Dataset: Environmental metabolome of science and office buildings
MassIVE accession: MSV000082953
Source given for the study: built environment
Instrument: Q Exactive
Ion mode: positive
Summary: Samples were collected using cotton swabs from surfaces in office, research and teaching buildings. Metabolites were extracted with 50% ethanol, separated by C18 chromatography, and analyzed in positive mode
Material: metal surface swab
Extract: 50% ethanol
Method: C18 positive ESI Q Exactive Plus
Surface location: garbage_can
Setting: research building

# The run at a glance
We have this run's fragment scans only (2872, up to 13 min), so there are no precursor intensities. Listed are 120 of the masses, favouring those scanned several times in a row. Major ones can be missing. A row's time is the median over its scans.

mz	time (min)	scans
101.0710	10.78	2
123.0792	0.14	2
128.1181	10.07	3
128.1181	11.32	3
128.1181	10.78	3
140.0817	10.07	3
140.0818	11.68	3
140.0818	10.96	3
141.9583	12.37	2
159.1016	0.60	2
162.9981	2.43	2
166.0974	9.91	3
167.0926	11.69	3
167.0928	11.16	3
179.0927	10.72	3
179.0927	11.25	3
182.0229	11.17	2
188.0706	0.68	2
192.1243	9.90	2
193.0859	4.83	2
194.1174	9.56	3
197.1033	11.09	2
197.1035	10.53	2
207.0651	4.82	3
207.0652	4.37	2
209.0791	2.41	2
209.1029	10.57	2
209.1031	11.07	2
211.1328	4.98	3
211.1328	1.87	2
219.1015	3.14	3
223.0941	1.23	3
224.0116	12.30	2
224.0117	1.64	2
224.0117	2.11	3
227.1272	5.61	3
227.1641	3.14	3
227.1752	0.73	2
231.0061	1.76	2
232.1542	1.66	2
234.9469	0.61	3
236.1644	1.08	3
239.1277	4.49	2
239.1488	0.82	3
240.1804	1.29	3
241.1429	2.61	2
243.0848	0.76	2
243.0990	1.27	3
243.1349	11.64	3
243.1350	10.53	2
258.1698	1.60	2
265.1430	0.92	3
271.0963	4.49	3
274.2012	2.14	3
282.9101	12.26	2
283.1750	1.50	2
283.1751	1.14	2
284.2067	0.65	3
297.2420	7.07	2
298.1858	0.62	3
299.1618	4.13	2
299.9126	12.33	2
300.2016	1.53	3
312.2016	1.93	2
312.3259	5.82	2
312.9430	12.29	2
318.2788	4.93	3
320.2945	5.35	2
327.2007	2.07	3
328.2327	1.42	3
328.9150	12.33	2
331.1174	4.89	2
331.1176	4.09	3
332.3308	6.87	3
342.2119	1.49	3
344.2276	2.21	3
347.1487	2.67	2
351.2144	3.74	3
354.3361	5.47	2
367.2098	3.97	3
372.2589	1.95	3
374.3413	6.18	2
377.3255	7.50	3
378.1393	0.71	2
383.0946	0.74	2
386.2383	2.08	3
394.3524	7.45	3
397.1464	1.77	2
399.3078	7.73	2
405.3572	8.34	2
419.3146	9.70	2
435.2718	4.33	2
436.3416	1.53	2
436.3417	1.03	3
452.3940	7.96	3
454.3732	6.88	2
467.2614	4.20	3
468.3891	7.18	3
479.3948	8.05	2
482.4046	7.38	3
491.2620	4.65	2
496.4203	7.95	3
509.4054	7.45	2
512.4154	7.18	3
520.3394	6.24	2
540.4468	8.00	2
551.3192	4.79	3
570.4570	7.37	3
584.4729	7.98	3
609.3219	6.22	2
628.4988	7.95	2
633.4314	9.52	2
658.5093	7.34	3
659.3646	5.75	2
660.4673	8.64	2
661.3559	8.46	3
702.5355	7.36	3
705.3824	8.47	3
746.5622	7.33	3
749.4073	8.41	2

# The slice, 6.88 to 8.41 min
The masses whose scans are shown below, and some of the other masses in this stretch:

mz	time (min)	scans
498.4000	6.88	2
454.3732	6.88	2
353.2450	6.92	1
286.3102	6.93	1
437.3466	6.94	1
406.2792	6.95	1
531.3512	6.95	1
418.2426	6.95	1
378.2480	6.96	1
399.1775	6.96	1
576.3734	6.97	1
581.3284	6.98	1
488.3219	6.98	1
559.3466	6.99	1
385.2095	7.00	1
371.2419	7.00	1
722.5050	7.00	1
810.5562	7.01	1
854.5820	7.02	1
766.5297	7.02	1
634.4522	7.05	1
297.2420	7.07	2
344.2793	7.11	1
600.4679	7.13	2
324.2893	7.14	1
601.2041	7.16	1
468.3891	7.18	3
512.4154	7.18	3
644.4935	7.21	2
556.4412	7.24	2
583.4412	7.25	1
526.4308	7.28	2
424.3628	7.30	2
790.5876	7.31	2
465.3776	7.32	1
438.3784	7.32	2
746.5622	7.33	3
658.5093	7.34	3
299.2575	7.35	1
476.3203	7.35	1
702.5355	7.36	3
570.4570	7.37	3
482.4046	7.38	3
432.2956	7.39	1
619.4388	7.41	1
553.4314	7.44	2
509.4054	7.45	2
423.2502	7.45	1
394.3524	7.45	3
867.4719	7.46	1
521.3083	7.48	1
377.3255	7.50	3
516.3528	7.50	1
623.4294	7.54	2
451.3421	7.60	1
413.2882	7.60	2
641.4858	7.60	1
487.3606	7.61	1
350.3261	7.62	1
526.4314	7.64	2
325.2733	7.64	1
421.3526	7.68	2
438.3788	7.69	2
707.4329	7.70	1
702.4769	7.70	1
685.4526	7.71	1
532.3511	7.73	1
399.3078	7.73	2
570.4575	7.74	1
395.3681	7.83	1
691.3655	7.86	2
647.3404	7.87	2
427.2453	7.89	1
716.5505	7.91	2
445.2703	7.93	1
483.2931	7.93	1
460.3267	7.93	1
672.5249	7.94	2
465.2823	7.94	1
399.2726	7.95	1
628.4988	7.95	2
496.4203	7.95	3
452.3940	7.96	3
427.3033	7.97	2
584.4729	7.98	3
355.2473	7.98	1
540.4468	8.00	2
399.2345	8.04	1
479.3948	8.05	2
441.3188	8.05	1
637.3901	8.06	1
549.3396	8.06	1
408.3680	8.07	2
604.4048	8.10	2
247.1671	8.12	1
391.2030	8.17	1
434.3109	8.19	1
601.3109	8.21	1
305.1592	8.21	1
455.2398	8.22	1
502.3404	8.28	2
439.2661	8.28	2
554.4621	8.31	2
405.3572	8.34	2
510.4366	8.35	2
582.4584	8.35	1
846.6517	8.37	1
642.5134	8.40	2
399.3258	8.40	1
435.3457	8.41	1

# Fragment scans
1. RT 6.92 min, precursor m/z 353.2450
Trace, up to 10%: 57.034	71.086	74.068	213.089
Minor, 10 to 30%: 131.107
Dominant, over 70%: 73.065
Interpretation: Small ions: 131.107 C7H15O2+, 73.065 C4H9O+. Formula candidates: C17H38O5P+, score 0.46; C22H34NaO2+, score 0.08. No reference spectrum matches.

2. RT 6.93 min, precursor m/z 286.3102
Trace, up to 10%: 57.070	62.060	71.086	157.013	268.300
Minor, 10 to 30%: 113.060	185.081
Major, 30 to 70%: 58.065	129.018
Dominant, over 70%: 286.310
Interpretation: Ion formula probably C18H40NO+.

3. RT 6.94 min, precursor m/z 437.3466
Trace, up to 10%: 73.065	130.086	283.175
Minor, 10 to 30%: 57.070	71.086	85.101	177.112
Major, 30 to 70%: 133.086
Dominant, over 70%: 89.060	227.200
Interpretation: Likely formula C23H48O7 ([M+H]+, ion C23H49O7+). Estimated probability 0.96.
Fragment ions: 57.070 C4H9+; 71.086 C5H11+; 73.065 C4H9O+; 85.101 C6H13+; 89.060 C4H9O2+; 133.086 C6H13O3+; 177.112 C8H17O4+; 227.200 C14H27O2+; 283.175 C12H27O7+
Chance of each structure for C23H48O7 [M+H]+: CCCCCCCCCCCOCCOCCOCCOCCOCCOCCO 47%; other 53%

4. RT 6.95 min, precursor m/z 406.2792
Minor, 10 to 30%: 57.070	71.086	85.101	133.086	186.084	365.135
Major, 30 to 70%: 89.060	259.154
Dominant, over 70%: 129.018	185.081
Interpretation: Ion formula probably C20H40NO7+. Estimated probability 0.65.
Fragment ions: 57.070 C4H9+; 71.086 C5H11+; 85.101 C6H13+; 89.060 C4H9O2+; 129.018 C5H5O4+; 133.086 C6H13O3+; 185.081 C9H13O4+; 259.154 C13H23O5+
Chance of each structure for C20H36O7 [M+NH4]+: CCCCCCOC(=O)C(O)(CC(=O)OCCCC)CC(=O)OCCCC 21%; 2-hydroxy-2-(2-oxo-2-tetradecoxyethyl)butanedioic acid, CCCCCCCCCCCCCCOC(=O)CC(O)(CC(=O)O)C(=O)O 6%; CCCCCCCCCCCCOC(=O)CC(O)(CC(=O)OCC)C(=O)O 3%; other 70%

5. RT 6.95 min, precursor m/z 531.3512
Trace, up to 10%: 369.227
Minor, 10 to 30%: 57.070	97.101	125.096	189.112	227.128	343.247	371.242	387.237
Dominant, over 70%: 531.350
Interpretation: Ion formula probably C28H51O9+.
Fragment ions: 57.070 C4H9+; 97.101 C7H13+; 125.096 C8H13O+; 189.112 C9H17O4+; 227.128 C12H19O4+; 343.247 C19H35O5+; 369.227 C20H33O6+; 371.242 C20H35O6+; 387.237 C20H35O7+; 531.350 C28H51O9+ precursor

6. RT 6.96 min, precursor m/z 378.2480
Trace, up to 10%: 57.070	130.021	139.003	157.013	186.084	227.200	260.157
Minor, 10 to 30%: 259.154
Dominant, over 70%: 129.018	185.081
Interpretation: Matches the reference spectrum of Tributyl citrate. Formula C18H32O7, ion [M+NH4]+, structure CCCCOC(=O)CC(O)(CC(=O)OCCCC)C(=O)OCCCC.
Fragment ions: 57.070 C4H9+ from *CCCC; 129.018 C5H5O4+; 157.013 C6H5O5+; 185.081 C9H13O4+; 259.154 C13H23O5+

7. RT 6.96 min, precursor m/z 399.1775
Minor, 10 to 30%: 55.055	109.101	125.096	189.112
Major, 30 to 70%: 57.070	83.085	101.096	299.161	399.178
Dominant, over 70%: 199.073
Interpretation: Elutes with scan 6, and together they fit one molecule, C18H32O7, as [M+NH4]+ there and [M+K]+ here. [M+K]+ of C18H32O7; best candidate, uncertain: Tributyl citrate, CCCCOC(=O)CC(O)(CC(=O)OCCCC)C(=O)OCCCC. This ion alone may not settle the call. Estimated probability 0.62.
Fragment ions: 55.055 C4H7+; 57.070 C4H9+; 83.085 C6H11+; 101.096 C6H13O+; 109.101 C8H13+; 125.096 C8H13O+; 189.112 C9H17O4+; 199.073 C8H16KO3+; 299.161 C14H28KO4+; 399.178 C18H32KO7+ precursor

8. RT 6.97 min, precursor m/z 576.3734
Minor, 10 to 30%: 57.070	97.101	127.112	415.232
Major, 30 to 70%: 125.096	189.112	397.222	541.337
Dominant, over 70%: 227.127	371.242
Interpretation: Ion formula probably C29H54NO10+.
Fragment ions: 57.070 C4H9+; 97.101 C7H13+; 125.096 C8H13O+; 127.112 C8H15O+; 189.112 C9H17O4+; 227.127 C12H19O4+; 371.242 C20H35O6+; 415.232 C21H35O8+; 541.337 C29H49O9+ (H2O + NH3 lost)

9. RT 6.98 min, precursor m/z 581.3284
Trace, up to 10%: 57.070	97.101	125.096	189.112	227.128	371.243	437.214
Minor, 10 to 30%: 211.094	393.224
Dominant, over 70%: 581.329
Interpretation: Ion formula probably C29H50NaO10+.
Fragment ions: 57.070 C4H9+; 97.101 C7H13+; 125.096 C8H13O+; 189.112 C9H17O4+; 211.094 C9H16NaO4+; 227.128 C12H19O4+; 371.243 C20H35O6+; 393.224 C20H34NaO6+; 437.214 C21H34NaO8+; 581.329 C29H50NaO10+ precursor

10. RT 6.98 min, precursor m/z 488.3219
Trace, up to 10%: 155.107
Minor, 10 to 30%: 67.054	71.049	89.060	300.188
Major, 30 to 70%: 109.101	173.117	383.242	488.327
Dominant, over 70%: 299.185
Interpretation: Formula candidates: C25H46NO8+, score 0.70. If C25H46NO8+: assigned product ions: 383.242 C21H35O6+, 299.185 C16H27O5+, 173.117 C9H17O3+, 155.107 C9H15O2+, 109.101 C8H13+, 89.060 C4H9O2+, 71.049 C4H7O+, 67.054 C5H7+. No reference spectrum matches.

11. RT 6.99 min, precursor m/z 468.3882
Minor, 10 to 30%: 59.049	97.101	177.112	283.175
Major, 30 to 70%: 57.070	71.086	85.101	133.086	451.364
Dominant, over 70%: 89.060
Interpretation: Tentatively Hexaethylene glycol monododecyl ether, CCCCCCCCCCCCOCCOCCOCCOCCOCCOCCO or a related isomer (C24H50O7, [M+NH4]+). Estimated probability 0.56.
Fragment ions: 57.070 C4H9+; 59.049 C3H7O+; 71.086 C5H11+; 85.101 C6H13+; 97.101 C7H13+; 283.175 C12H27O7+; 451.364 C24H51O7+ (NH3 lost)

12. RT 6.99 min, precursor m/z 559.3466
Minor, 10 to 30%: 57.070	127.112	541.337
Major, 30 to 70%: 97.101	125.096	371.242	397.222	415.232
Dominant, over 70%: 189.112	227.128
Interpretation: Ion formula probably C29H51O10+.
Fragment ions: 57.070 C4H9+; 97.101 C7H13+; 125.096 C8H13O+; 127.112 C8H15O+; 189.112 C9H17O4+; 227.128 C12H19O4+; 371.242 C20H35O6+; 397.222 C21H33O7+; 415.232 C21H35O8+; 541.337 C29H49O9+ (H2O lost)

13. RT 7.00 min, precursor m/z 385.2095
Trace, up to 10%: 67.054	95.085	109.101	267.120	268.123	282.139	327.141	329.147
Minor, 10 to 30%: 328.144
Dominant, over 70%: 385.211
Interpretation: Small ions: 109.101 C8H13+, 95.085 C7H11+, 67.054 C5H7+. Formula: undetermined. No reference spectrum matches.

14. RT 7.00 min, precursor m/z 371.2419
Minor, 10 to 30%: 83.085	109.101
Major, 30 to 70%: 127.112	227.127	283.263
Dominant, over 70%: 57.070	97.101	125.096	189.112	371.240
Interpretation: Ion formula probably C20H35O6+. Estimated probability 0.88.
Fragment ions: 57.070 C4H9+; 83.085 C6H11+; 97.101 C7H13+; 109.101 C8H13+; 125.096 C8H13O+; 127.112 C8H15O+; 189.112 C9H17O4+; 227.127 C12H19O4+; 283.263 C18H35O2+ (C2O4 lost); 371.240 C20H35O6+ precursor

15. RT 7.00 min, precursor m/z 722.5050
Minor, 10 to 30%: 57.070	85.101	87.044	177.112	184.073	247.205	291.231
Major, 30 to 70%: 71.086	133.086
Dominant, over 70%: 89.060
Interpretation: Tentatively CCCCCCCCCc1ccc(OCCOCCOCCOCCOCCOCCOCCOCCOCCOCCOCCO)cc1 or a related isomer (C37H68O12, [M+NH4]+). Estimated probability 0.52.
Fragment ions: 57.070 C4H9+; 71.086 C5H11+; 85.101 C6H13+; 87.044 C4H7O2+; 89.060 C4H9O2+; 133.086 C6H13O3+; 177.112 C8H17O4+; 247.205 C17H27O+; 291.231 C19H31O2+
Chance of each structure for C37H68O12 [M+NH4]+: CCCCCCCCCc1ccc(OCCOCCOCCOCCOCCOCCOCCOCCOCCOCCOCCO)cc1 37%; CCCCCCC(C)(C)c1ccc(OCCOCCOCCOCCOCCOCCOCCOCCOCCOCCOCCO)cc1 11%; CCC(C)CCC(CC)c1ccc(OCCOCCOCCOCCOCCOCCOCCOCCOCCOCCOCCO)cc1 6%; other 46%

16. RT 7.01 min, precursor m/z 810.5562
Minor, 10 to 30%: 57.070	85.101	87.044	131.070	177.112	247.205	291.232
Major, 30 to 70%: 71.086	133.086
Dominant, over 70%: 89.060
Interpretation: Tentatively CCCCCCCCCc1ccc(OCCOCCOCCOCCOCCOCCOCCOCCOCCOCCOCCOCCOCCO)cc1 or a related isomer (C41H76O14, [M+NH4]+). Estimated probability 0.52.
Fragment ions: 57.070 C4H9+; 71.086 C5H11+; 85.101 C6H13+; 87.044 C4H7O2+; 89.060 C4H9O2+; 131.070 C6H11O3+; 133.086 C6H13O3+; 177.112 C8H17O4+; 247.205 C17H27O+; 291.232 C19H31O2+
Chance of each structure for C41H76O14 [M+NH4]+: CCCCCCCCCc1ccc(OCCOCCOCCOCCOCCOCCOCCOCCOCCOCCOCCOCCOCCO)cc1 23%; CCCCCCC(C)(C)c1ccc(OCCOCCOCCOCCOCCOCCOCCOCCOCCOCCOCCOCCOCCO)cc1 5%; CCC(C)CCC(CC)c1ccc(OCCOCCOCCOCCOCCOCCOCCOCCOCCOCCOCCOCCOCCO)cc1 5%; CCCCCC(C)(CC)c1ccc(OCCOCCOCCOCCOCCOCCOCCOCCOCCOCCOCCOCCOCCO)cc1 3%; other 64%

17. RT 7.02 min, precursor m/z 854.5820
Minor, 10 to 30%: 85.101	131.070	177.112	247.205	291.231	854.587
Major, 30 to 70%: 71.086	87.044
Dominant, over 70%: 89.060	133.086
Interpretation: Tentatively CCCCCCCCCc1ccc(OCCOCCOCCOCCOCCOCCOCCOCCOCCOCCOCCOCCOCCOCCO)cc1 or a related isomer (C43H80O15, [M+NH4]+). Estimated probability 0.52.
Fragment ions: 71.086 C5H11+; 85.101 C6H13+; 87.044 C4H7O2+; 89.060 C4H9O2+; 131.070 C6H11O3+; 133.086 C6H13O3+; 177.112 C8H17O4+; 247.205 C17H27O+; 291.231 C19H31O2+; 854.587 C43H84NO15+ precursor
Chance of each structure for C43H80O15 [M+NH4]+: CCCCCCCCCc1ccc(OCCOCCOCCOCCOCCOCCOCCOCCOCCOCCOCCOCCOCCOCCO)cc1 33%; CCC(C)CCC(CC)c1ccc(OCCOCCOCCOCCOCCOCCOCCOCCOCCOCCOCCOCCOCCOCCO)cc1 6%; CCCCCCC(C)(C)c1ccc(OCCOCCOCCOCCOCCOCCOCCOCCOCCOCCOCCOCCOCCOCCO)cc1 4%; other 57%

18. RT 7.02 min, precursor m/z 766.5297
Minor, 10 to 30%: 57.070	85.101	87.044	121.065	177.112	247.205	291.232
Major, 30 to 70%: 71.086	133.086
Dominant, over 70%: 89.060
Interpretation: Tentatively CCCCCCCCCc1ccc(OCCOCCOCCOCCOCCOCCOCCOCCOCCOCCOCCOCCO)cc1 or a related isomer (C39H72O13, [M+NH4]+). Estimated probability 0.52.
Fragment ions: 57.070 C4H9+; 71.086 C5H11+; 85.101 C6H13+; 87.044 C4H7O2+; 89.060 C4H9O2+; 121.065 C8H9O+; 133.086 C6H13O3+; 177.112 C8H17O4+; 247.205 C17H27O+; 291.232 C19H31O2+
Chance of each structure for C39H72O13 [M+NH4]+: CCCCCCCCCc1ccc(OCCOCCOCCOCCOCCOCCOCCOCCOCCOCCOCCOCCO)cc1 33%; CCCCCCC(C)(C)c1ccc(OCCOCCOCCOCCOCCOCCOCCOCCOCCOCCOCCOCCO)cc1 4%; other 63%

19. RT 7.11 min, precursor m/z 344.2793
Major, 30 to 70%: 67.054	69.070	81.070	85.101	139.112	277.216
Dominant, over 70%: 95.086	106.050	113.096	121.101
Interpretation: Ion formula C19H38NO4+; adduct and structure open. Estimated probability 1.00.
Fragment ions: 67.054 C5H7+; 69.070 C5H9+; 81.070 C6H9+; 85.101 C6H13+; 95.086 C7H11+; 113.096 C7H13O+; 121.101 C9H13+; 139.112 C9H15O+; 277.216 C18H29O2+

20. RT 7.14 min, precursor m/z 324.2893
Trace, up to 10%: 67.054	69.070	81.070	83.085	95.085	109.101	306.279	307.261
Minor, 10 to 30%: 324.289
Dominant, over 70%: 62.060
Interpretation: [M+H]+ of NAE 18:2, C20H37NO2. Estimated probability 0.95.
Fragment ions: 62.060 C2H8NO+; 67.054 C5H7+; 69.070 C5H9+; 81.070 C6H9+; 95.085 C7H11+; 109.101 C8H13+; 324.289 C20H38NO2+ precursor

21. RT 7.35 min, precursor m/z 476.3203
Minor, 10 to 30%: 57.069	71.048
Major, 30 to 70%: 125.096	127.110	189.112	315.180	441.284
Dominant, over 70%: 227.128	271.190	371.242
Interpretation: Neutral losses: H2O + NH3 to 441.284. Small ions: 125.096 C8H13O+. Formula: undetermined. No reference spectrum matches.

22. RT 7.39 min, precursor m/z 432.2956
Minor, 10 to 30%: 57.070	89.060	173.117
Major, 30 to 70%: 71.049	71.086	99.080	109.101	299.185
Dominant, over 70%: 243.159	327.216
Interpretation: Ion formula probably C22H42NO7+. Estimated probability 0.61.
Fragment ions: 57.070 C4H9+; 71.049 C4H7O+; 71.086 C5H11+; 89.060 C4H9O2+; 99.080 C6H11O+; 109.101 C8H13+; 173.117 C9H17O3+; 243.159 C13H23O4+; 299.185 C16H27O5+; 327.216 C18H31O5+

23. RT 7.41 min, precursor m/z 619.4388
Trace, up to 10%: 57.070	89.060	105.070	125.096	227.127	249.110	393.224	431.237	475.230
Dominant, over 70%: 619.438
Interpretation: Likely formula C31H64O10 ([M+Na]+, ion C31H64NaO10+). This ion alone may not settle the call. Estimated probability 0.91.
Fragment ions: 57.070 C4H9+; 89.060 C4H9O2+; 105.070 C8H9+; 125.096 C8H13O+; 227.127 C12H19O4+; 619.438 C31H64NaO10+ precursor

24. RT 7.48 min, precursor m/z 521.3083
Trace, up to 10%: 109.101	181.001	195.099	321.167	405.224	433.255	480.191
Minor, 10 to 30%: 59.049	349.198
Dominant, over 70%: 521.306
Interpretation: Ion formula probably C27H46NaO8+. Estimated probability 0.79.
Fragment ions: 59.049 C3H7O+; 109.101 C8H13+; 195.099 C9H16NaO3+; 321.167 C16H26NaO5+; 349.198 C18H30NaO5+; 405.224 C21H34NaO6+; 433.255 C23H38NaO6+ (C4H8O2 lost); 521.306 C27H46NaO8+ precursor

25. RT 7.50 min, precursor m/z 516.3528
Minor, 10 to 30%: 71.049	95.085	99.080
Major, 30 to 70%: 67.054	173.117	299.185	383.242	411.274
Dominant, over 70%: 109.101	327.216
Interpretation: Ion formula probably C27H50NO8+. Estimated probability 0.74.
Fragment ions: 67.054 C5H7+; 71.049 C4H7O+; 95.085 C7H11+; 99.080 C6H11O+; 109.101 C8H13+; 173.117 C9H17O3+; 299.185 C16H27O5+; 327.216 C18H31O5+; 383.242 C21H35O6+; 411.274 C23H39O6+

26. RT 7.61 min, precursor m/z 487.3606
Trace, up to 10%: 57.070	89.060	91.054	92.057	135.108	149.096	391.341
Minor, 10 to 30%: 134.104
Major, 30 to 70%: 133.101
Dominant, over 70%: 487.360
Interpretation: Likely formula C25H52O7 ([M+Na]+, ion C25H52NaO7+). This ion alone may not settle the call. Estimated probability 0.90.
Fragment ions: 91.054 C7H7+; 133.101 C10H13+; 391.341 C22H47O5+ (C3H5NaO2 lost); 487.360 C25H52NaO7+ precursor

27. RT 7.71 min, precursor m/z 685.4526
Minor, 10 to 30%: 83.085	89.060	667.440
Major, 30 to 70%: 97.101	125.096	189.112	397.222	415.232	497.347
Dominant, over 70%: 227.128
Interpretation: Ion formula C37H65O11+; adduct and structure open. This ion alone may not settle the call. Estimated probability 0.92.
Fragment ions: 83.085 C6H11+; 97.101 C7H13+; 125.096 C8H13O+; 189.112 C9H17O4+; 227.128 C12H19O4+; 397.222 C21H33O7+; 415.232 C21H35O8+; 497.347 C28H49O7+; 667.440 C37H63O10+ (H2O lost)

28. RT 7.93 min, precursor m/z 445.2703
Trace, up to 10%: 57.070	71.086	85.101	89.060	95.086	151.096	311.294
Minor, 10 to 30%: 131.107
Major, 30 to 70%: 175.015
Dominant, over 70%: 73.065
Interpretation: Formula candidates: C23H42O6P+, score 0.65. If right, neutral C23H41O6P, [M+H]+. If C23H42O6P+: fragments: 175.015 C6H8O4P+, 131.107 C7H15O2+, 73.065 C4H9O+, 71.086 C5H11+, 57.070 C4H9+. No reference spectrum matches.

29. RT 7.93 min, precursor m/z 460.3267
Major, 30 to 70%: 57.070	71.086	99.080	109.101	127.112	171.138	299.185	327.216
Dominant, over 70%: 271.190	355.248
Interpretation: Ion formula probably C24H46NO7+. Estimated probability 0.86.
Fragment ions: 57.070 C4H9+; 71.086 C5H11+; 99.080 C6H11O+; 109.101 C8H13+; 127.112 C8H15O+; 171.138 C10H19O2+; 271.190 C15H27O4+; 299.185 C16H27O5+; 327.216 C18H31O5+; 355.248 C20H35O5+
Chance of each structure for C24H42O7 [M+NH4]+: Ascorbyl stearate, CCCCCCCCCCCCCCCCCC(=O)OCC(O)C1OC(=O)C(O)=C1O 22%; other 78%

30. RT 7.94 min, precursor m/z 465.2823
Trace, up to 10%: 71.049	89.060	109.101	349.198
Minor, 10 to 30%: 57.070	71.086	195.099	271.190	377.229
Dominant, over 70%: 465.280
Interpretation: Ion formula probably C24H42NaO7+. Estimated probability 0.57.
Fragment ions: 57.070 C4H9+; 71.049 C4H7O+; 71.086 C5H11+; 109.101 C8H13+; 195.099 C9H16NaO3+; 271.190 C15H27O4+; 349.198 C18H30NaO5+; 377.229 C20H34NaO5+ (C4H8O2 lost); 465.280 C24H42NaO7+ precursor

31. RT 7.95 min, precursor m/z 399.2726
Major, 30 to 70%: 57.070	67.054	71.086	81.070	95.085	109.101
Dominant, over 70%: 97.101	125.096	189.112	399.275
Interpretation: Ion formula probably C22H39O6+. Possibly formed in the source. Estimated probability 0.55.
Fragment ions: 57.070 C4H9+; 67.054 C5H7+; 71.086 C5H11+; 81.070 C6H9+; 95.085 C7H11+; 97.101 C7H13+; 109.101 C8H13+; 125.096 C8H13O+; 189.112 C9H17O4+; 399.275 C22H39O6+ precursor

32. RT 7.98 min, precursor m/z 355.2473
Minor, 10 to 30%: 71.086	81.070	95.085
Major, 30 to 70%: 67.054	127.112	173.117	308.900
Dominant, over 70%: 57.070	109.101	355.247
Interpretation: Ion formula probably C20H35O5+. Estimated probability 0.51.
Fragment ions: 57.070 C4H9+; 67.054 C5H7+; 71.086 C5H11+; 81.070 C6H9+; 95.085 C7H11+; 109.101 C8H13+; 127.112 C8H15O+; 173.117 C9H17O3+; 355.247 C20H35O5+ precursor

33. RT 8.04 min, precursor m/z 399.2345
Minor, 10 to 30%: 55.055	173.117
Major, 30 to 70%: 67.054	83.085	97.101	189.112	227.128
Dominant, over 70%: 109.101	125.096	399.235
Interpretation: Small ions: 173.117 C9H17O3+, 125.096 C8H13O+, 109.101 C8H13+, 97.101 C7H13+, 83.085 C6H11+, 67.054 C5H7+, 55.055 C4H7+. Formula candidates: C19H36NaO7+, score 0.12. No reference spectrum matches.

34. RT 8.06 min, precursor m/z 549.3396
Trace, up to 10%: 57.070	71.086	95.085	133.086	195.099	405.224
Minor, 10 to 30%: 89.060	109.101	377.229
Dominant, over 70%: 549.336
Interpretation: Small ions: 133.086 C6H13O3+, 109.101 C8H13+, 95.085 C7H11+, 89.060 C4H9O2+, 71.086 C5H11+, 57.070 C4H9+. Formula: undetermined. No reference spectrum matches.

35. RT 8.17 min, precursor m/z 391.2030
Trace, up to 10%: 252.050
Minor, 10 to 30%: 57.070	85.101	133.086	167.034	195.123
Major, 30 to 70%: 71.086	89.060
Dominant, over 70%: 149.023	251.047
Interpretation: [M+H]+ of C22H31O4P, probably Isodecyl diphenyl phosphate, CC(C)CCCCCCCOP(=O)(Oc1ccccc1)Oc1ccccc1.

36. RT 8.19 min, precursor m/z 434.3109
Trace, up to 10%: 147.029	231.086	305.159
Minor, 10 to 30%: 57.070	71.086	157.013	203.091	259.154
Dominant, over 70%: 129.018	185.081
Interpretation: Likely formula C22H40O7 ([M+NH4]+, ion C22H44NO7+). Estimated probability 1.00.
Fragment ions: 57.070 C4H9+; 71.086 C5H11+; 129.018 C5H5O4+; 147.029 C5H7O5+; 157.013 C6H5O5+; 185.081 C9H13O4+; 203.091 C9H15O5+; 231.086 C10H15O6+; 259.154 C13H23O5+; 305.159 C14H25O7+
Chance of each structure for C22H40O7 [M+NH4]+: CCCCCCCCOC(=O)CC(O)(CC(=O)OCCCC)C(=O)OCCCC 13%; CCCCOC(=O)CC(O)(CC(=O)OCCCC)C(=O)OCC(CC)CCCC 6%; CCCCOC(=O)CC(O)(CC(=O)OCC(CC)CCCC)C(=O)OCCCC 5%; other 76%

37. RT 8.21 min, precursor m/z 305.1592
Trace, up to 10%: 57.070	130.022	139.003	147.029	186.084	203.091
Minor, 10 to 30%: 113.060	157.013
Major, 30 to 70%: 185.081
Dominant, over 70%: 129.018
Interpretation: Likely formula C14H24O7 ([M+H]+, ion C14H25O7+). Estimated probability 0.95.
Fragment ions: 57.070 C4H9+; 113.060 C6H9O2+; 129.018 C5H5O4+; 147.029 C5H7O5+; 157.013 C6H5O5+; 185.081 C9H13O4+; 203.091 C9H15O5+

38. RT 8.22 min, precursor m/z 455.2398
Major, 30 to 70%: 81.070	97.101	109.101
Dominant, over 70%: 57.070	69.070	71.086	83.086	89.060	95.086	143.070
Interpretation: Comes out with scan 36, and together they fit one molecule, C22H40O7, as [M+NH4]+ there and [M+K]+ here. So this ion is probably C22H40KO7+.
Fragment ions: 57.070 C4H9+; 69.070 C5H9+; 71.086 C5H11+; 81.070 C6H9+; 83.086 C6H11+; 89.060 C4H9O2+; 95.086 C7H11+; 97.101 C7H13+; 109.101 C8H13+; 143.070 C7H11O3+

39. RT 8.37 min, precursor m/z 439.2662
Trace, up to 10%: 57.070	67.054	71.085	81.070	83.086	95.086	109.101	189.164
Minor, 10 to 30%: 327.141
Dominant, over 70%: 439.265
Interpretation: Likely formula C22H40O7 ([M+Na]+, ion C22H40NaO7+). A better scan would help confirm this. Estimated probability 0.88.
Fragment ions: 57.070 C4H9+; 67.054 C5H7+; 71.085 C5H11+; 81.070 C6H9+; 83.086 C6H11+; 95.086 C7H11+; 109.101 C8H13+; 189.164 C14H21+; 327.141 C14H24NaO7+; 439.265 C22H40NaO7+ precursor
Chance of each structure for C22H40O7 [M+Na]+: CCCCOC(=O)CC(O)(CC(=O)OCC(CC)CCCC)C(=O)OCCCC 40%; CCCCOC(=O)CC(O)(CC(=O)OCCCC)C(=O)OCC(CC)CCCC 8%; CCCCCCCCOC(=O)CC(O)(CC(=O)OCCCC)C(=O)OCCCC 6%; other 46%

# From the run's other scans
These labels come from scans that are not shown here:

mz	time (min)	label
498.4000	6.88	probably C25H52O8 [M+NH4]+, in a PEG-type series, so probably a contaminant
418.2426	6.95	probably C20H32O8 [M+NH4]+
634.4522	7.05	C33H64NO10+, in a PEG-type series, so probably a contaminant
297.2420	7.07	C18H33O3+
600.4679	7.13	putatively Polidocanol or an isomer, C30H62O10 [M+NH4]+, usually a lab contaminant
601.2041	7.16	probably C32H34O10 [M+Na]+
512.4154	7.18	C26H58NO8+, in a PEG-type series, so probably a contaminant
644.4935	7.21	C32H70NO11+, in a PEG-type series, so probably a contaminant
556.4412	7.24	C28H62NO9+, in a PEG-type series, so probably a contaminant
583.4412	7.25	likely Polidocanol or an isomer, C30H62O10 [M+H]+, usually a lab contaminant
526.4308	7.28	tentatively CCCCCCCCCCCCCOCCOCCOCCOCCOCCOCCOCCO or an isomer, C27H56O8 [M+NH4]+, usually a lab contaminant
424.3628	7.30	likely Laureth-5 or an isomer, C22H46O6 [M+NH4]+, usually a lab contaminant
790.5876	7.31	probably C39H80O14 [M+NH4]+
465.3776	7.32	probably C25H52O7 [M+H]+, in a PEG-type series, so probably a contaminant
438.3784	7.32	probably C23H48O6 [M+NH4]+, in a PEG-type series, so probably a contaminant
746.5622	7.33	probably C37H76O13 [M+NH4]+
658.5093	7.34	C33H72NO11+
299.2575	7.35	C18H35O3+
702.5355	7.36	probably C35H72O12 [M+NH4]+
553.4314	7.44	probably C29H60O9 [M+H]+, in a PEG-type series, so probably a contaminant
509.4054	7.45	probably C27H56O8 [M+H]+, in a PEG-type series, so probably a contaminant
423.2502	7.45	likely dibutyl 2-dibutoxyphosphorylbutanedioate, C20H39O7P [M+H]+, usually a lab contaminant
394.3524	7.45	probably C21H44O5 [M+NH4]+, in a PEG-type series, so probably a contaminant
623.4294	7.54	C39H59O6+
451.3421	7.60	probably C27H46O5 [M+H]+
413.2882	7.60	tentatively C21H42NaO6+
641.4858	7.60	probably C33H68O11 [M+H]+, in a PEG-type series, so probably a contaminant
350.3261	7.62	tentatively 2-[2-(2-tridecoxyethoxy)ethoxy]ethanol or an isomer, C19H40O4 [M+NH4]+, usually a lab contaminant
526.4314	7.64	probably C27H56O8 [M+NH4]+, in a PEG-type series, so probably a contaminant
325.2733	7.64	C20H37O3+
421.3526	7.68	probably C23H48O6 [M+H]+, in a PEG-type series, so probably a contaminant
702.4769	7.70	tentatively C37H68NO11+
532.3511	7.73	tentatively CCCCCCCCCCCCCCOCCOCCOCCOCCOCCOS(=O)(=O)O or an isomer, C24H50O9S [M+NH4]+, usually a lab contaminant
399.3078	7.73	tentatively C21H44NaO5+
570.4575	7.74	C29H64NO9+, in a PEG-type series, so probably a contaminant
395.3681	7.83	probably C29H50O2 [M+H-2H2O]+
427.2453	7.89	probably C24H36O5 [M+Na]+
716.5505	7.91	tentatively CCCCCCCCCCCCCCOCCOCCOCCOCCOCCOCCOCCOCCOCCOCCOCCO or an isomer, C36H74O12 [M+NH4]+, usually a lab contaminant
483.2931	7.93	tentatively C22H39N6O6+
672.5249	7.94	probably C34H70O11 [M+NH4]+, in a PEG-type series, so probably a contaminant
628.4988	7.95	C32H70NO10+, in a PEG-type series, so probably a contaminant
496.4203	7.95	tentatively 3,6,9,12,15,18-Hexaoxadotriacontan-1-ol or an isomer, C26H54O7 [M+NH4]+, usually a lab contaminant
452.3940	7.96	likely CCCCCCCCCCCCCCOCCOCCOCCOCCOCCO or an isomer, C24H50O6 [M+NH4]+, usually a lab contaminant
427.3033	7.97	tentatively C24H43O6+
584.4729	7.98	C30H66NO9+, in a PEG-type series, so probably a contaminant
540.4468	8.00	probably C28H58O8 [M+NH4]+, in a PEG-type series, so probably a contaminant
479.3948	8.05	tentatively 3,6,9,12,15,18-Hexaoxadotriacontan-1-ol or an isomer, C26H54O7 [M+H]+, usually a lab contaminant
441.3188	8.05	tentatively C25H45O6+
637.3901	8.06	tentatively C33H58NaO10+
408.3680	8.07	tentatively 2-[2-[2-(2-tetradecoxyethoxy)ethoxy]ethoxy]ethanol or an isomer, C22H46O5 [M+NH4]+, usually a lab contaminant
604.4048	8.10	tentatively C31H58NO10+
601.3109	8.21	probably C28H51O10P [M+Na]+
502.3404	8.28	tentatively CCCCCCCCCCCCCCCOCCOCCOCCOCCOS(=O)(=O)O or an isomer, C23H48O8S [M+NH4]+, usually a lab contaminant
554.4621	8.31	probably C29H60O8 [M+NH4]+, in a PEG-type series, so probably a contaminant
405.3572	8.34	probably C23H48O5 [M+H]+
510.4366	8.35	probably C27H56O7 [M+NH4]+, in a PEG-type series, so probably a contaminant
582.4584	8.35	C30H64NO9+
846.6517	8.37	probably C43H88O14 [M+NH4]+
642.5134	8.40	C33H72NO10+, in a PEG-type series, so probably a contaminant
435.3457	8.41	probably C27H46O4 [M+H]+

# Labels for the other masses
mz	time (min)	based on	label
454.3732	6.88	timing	probably [M+NH4]+ of the molecule that gives 437.3466 (C23H48O7), in a PEG-type series, so probably a contaminant
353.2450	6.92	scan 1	unknown
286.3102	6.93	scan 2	tentatively C18H40NO+
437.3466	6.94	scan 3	probably C23H48O7 [M+H]+, in a PEG-type series, so probably a contaminant
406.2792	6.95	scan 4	tentatively C20H40NO7+
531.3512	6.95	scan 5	tentatively C28H51O9+
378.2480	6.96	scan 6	putatively Tributyl citrate, C18H32O7 [M+NH4]+, usually a lab contaminant
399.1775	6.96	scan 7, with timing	probably [M+K]+ of the molecule that gives 378.2480 (putatively Tributyl citrate), usually a lab contaminant
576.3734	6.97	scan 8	tentatively C29H54NO10+
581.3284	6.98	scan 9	tentatively C29H50NaO10+
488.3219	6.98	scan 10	unknown
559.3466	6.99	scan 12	tentatively C29H51O10+
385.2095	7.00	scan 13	unknown
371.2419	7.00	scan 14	tentatively C20H35O6+
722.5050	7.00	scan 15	tentatively CCCCCCCCCc1ccc(OCCOCCOCCOCCOCCOCCOCCOCCOCCOCCOCCO)cc1 or an isomer, C37H68O12 [M+NH4]+, usually a lab contaminant
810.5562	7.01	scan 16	tentatively CCCCCCCCCc1ccc(OCCOCCOCCOCCOCCOCCOCCOCCOCCOCCOCCOCCOCCO)cc1 or an isomer, C41H76O14 [M+NH4]+, usually a lab contaminant
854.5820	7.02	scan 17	tentatively CCCCCCCCCc1ccc(OCCOCCOCCOCCOCCOCCOCCOCCOCCOCCOCCOCCOCCOCCO)cc1 or an isomer, C43H80O15 [M+NH4]+, usually a lab contaminant
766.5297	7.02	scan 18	tentatively CCCCCCCCCc1ccc(OCCOCCOCCOCCOCCOCCOCCOCCOCCOCCOCCOCCO)cc1 or an isomer, C39H72O13 [M+NH4]+, usually a lab contaminant
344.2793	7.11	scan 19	C19H38NO4+
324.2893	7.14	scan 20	NAE 18:2, C20H37NO2 [M+H]+
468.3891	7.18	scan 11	tentatively Hexaethylene glycol monododecyl ether or an isomer, C24H50O7 [M+NH4]+, usually a lab contaminant
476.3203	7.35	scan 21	unknown
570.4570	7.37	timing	probably [M+NH4]+ of the molecule that gives 553.4314 (C29H60O9), in a PEG-type series, so probably a contaminant
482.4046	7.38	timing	probably [M+NH4]+ of the molecule that gives 465.3776 (C25H52O7), in a PEG-type series, so probably a contaminant
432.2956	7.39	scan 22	tentatively C22H42NO7+
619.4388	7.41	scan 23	probably C31H64O10 [M+Na]+
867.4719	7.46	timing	probably [2M+Na]+ of the molecule that gives 423.2502 (likely dibutyl 2-dibutoxyphosphorylbutanedioate), usually a lab contaminant
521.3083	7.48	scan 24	tentatively C27H46NaO8+
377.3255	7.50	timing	probably [M+H]+ of the molecule that gives 394.3524 (C21H44O5), in a PEG-type series, so probably a contaminant
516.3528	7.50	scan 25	tentatively C27H50NO8+
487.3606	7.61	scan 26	probably C25H52O7 [M+Na]+
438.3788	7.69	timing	probably [M+NH4]+ of the molecule that gives 421.3526 (C23H48O6), in a PEG-type series, so probably a contaminant
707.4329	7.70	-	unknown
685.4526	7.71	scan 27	probably C37H65O11+
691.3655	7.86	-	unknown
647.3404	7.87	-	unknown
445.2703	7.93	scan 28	unknown
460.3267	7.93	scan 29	tentatively C24H46NO7+
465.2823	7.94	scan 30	tentatively C24H42NaO7+
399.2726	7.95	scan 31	tentatively C22H39O6+
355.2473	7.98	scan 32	tentatively C20H35O5+
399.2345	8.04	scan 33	unknown
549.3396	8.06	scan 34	unknown
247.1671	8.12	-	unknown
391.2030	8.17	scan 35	likely Isodecyl diphenyl phosphate, C22H31O4P [M+H]+, usually a lab contaminant
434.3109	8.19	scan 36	probably C22H40O7 [M+NH4]+
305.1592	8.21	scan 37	probably C14H24O7 [M+H]+
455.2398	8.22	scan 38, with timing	probably [M+K]+ of the molecule that gives 434.3109 (C22H40O7)
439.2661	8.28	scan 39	probably C22H40O7 [M+Na]+
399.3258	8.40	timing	probably [M+H-2H2O]+ of the molecule that gives 435.3457 (C27H46O4)

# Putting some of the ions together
- At 6.94 min, 2 masses probably come from one molecule, C23H48O7, in a PEG-type series, so probably a contaminant: 437.3466 [M+H]+ and 454.3732 [M+NH4]+.
- At 6.96 min, 2 masses probably come from one molecule, putatively Tributyl citrate (C18H32O7), usually a lab contaminant: 378.2480 [M+NH4]+ and 399.1775 [M+K]+.
- At 7.32 min, 2 masses probably come from one molecule, C25H52O7, in a PEG-type series, so probably a contaminant: 465.3776 [M+H]+ and 482.4046 [M+NH4]+.
- At 7.44 min, 2 masses probably come from one molecule, C29H60O9, in a PEG-type series, so probably a contaminant: 553.4314 [M+H]+ and 570.4570 [M+NH4]+.
- At 7.45 min, 2 masses probably come from one molecule, likely dibutyl 2-dibutoxyphosphorylbutanedioate (C20H39O7P), usually a lab contaminant: 423.2502 [M+H]+ and 867.4719 [2M+Na]+.
- At 7.45 min, 2 masses probably come from one molecule, C21H44O5, in a PEG-type series, so probably a contaminant: 394.3524 [M+NH4]+ and 377.3255 [M+H]+.
- At 7.68 min, 2 masses probably come from one molecule, C23H48O6, in a PEG-type series, so probably a contaminant: 421.3526 [M+H]+ and 438.3788 [M+NH4]+.
- At 8.19 min, 2 masses probably come from one molecule, C22H40O7: 434.3109 [M+NH4]+ and 455.2398 [M+K]+.
- At 8.41 min, 2 masses probably come from one molecule, C27H46O4: 435.3457 [M+H]+ and 399.3258 [M+H-2H2O]+.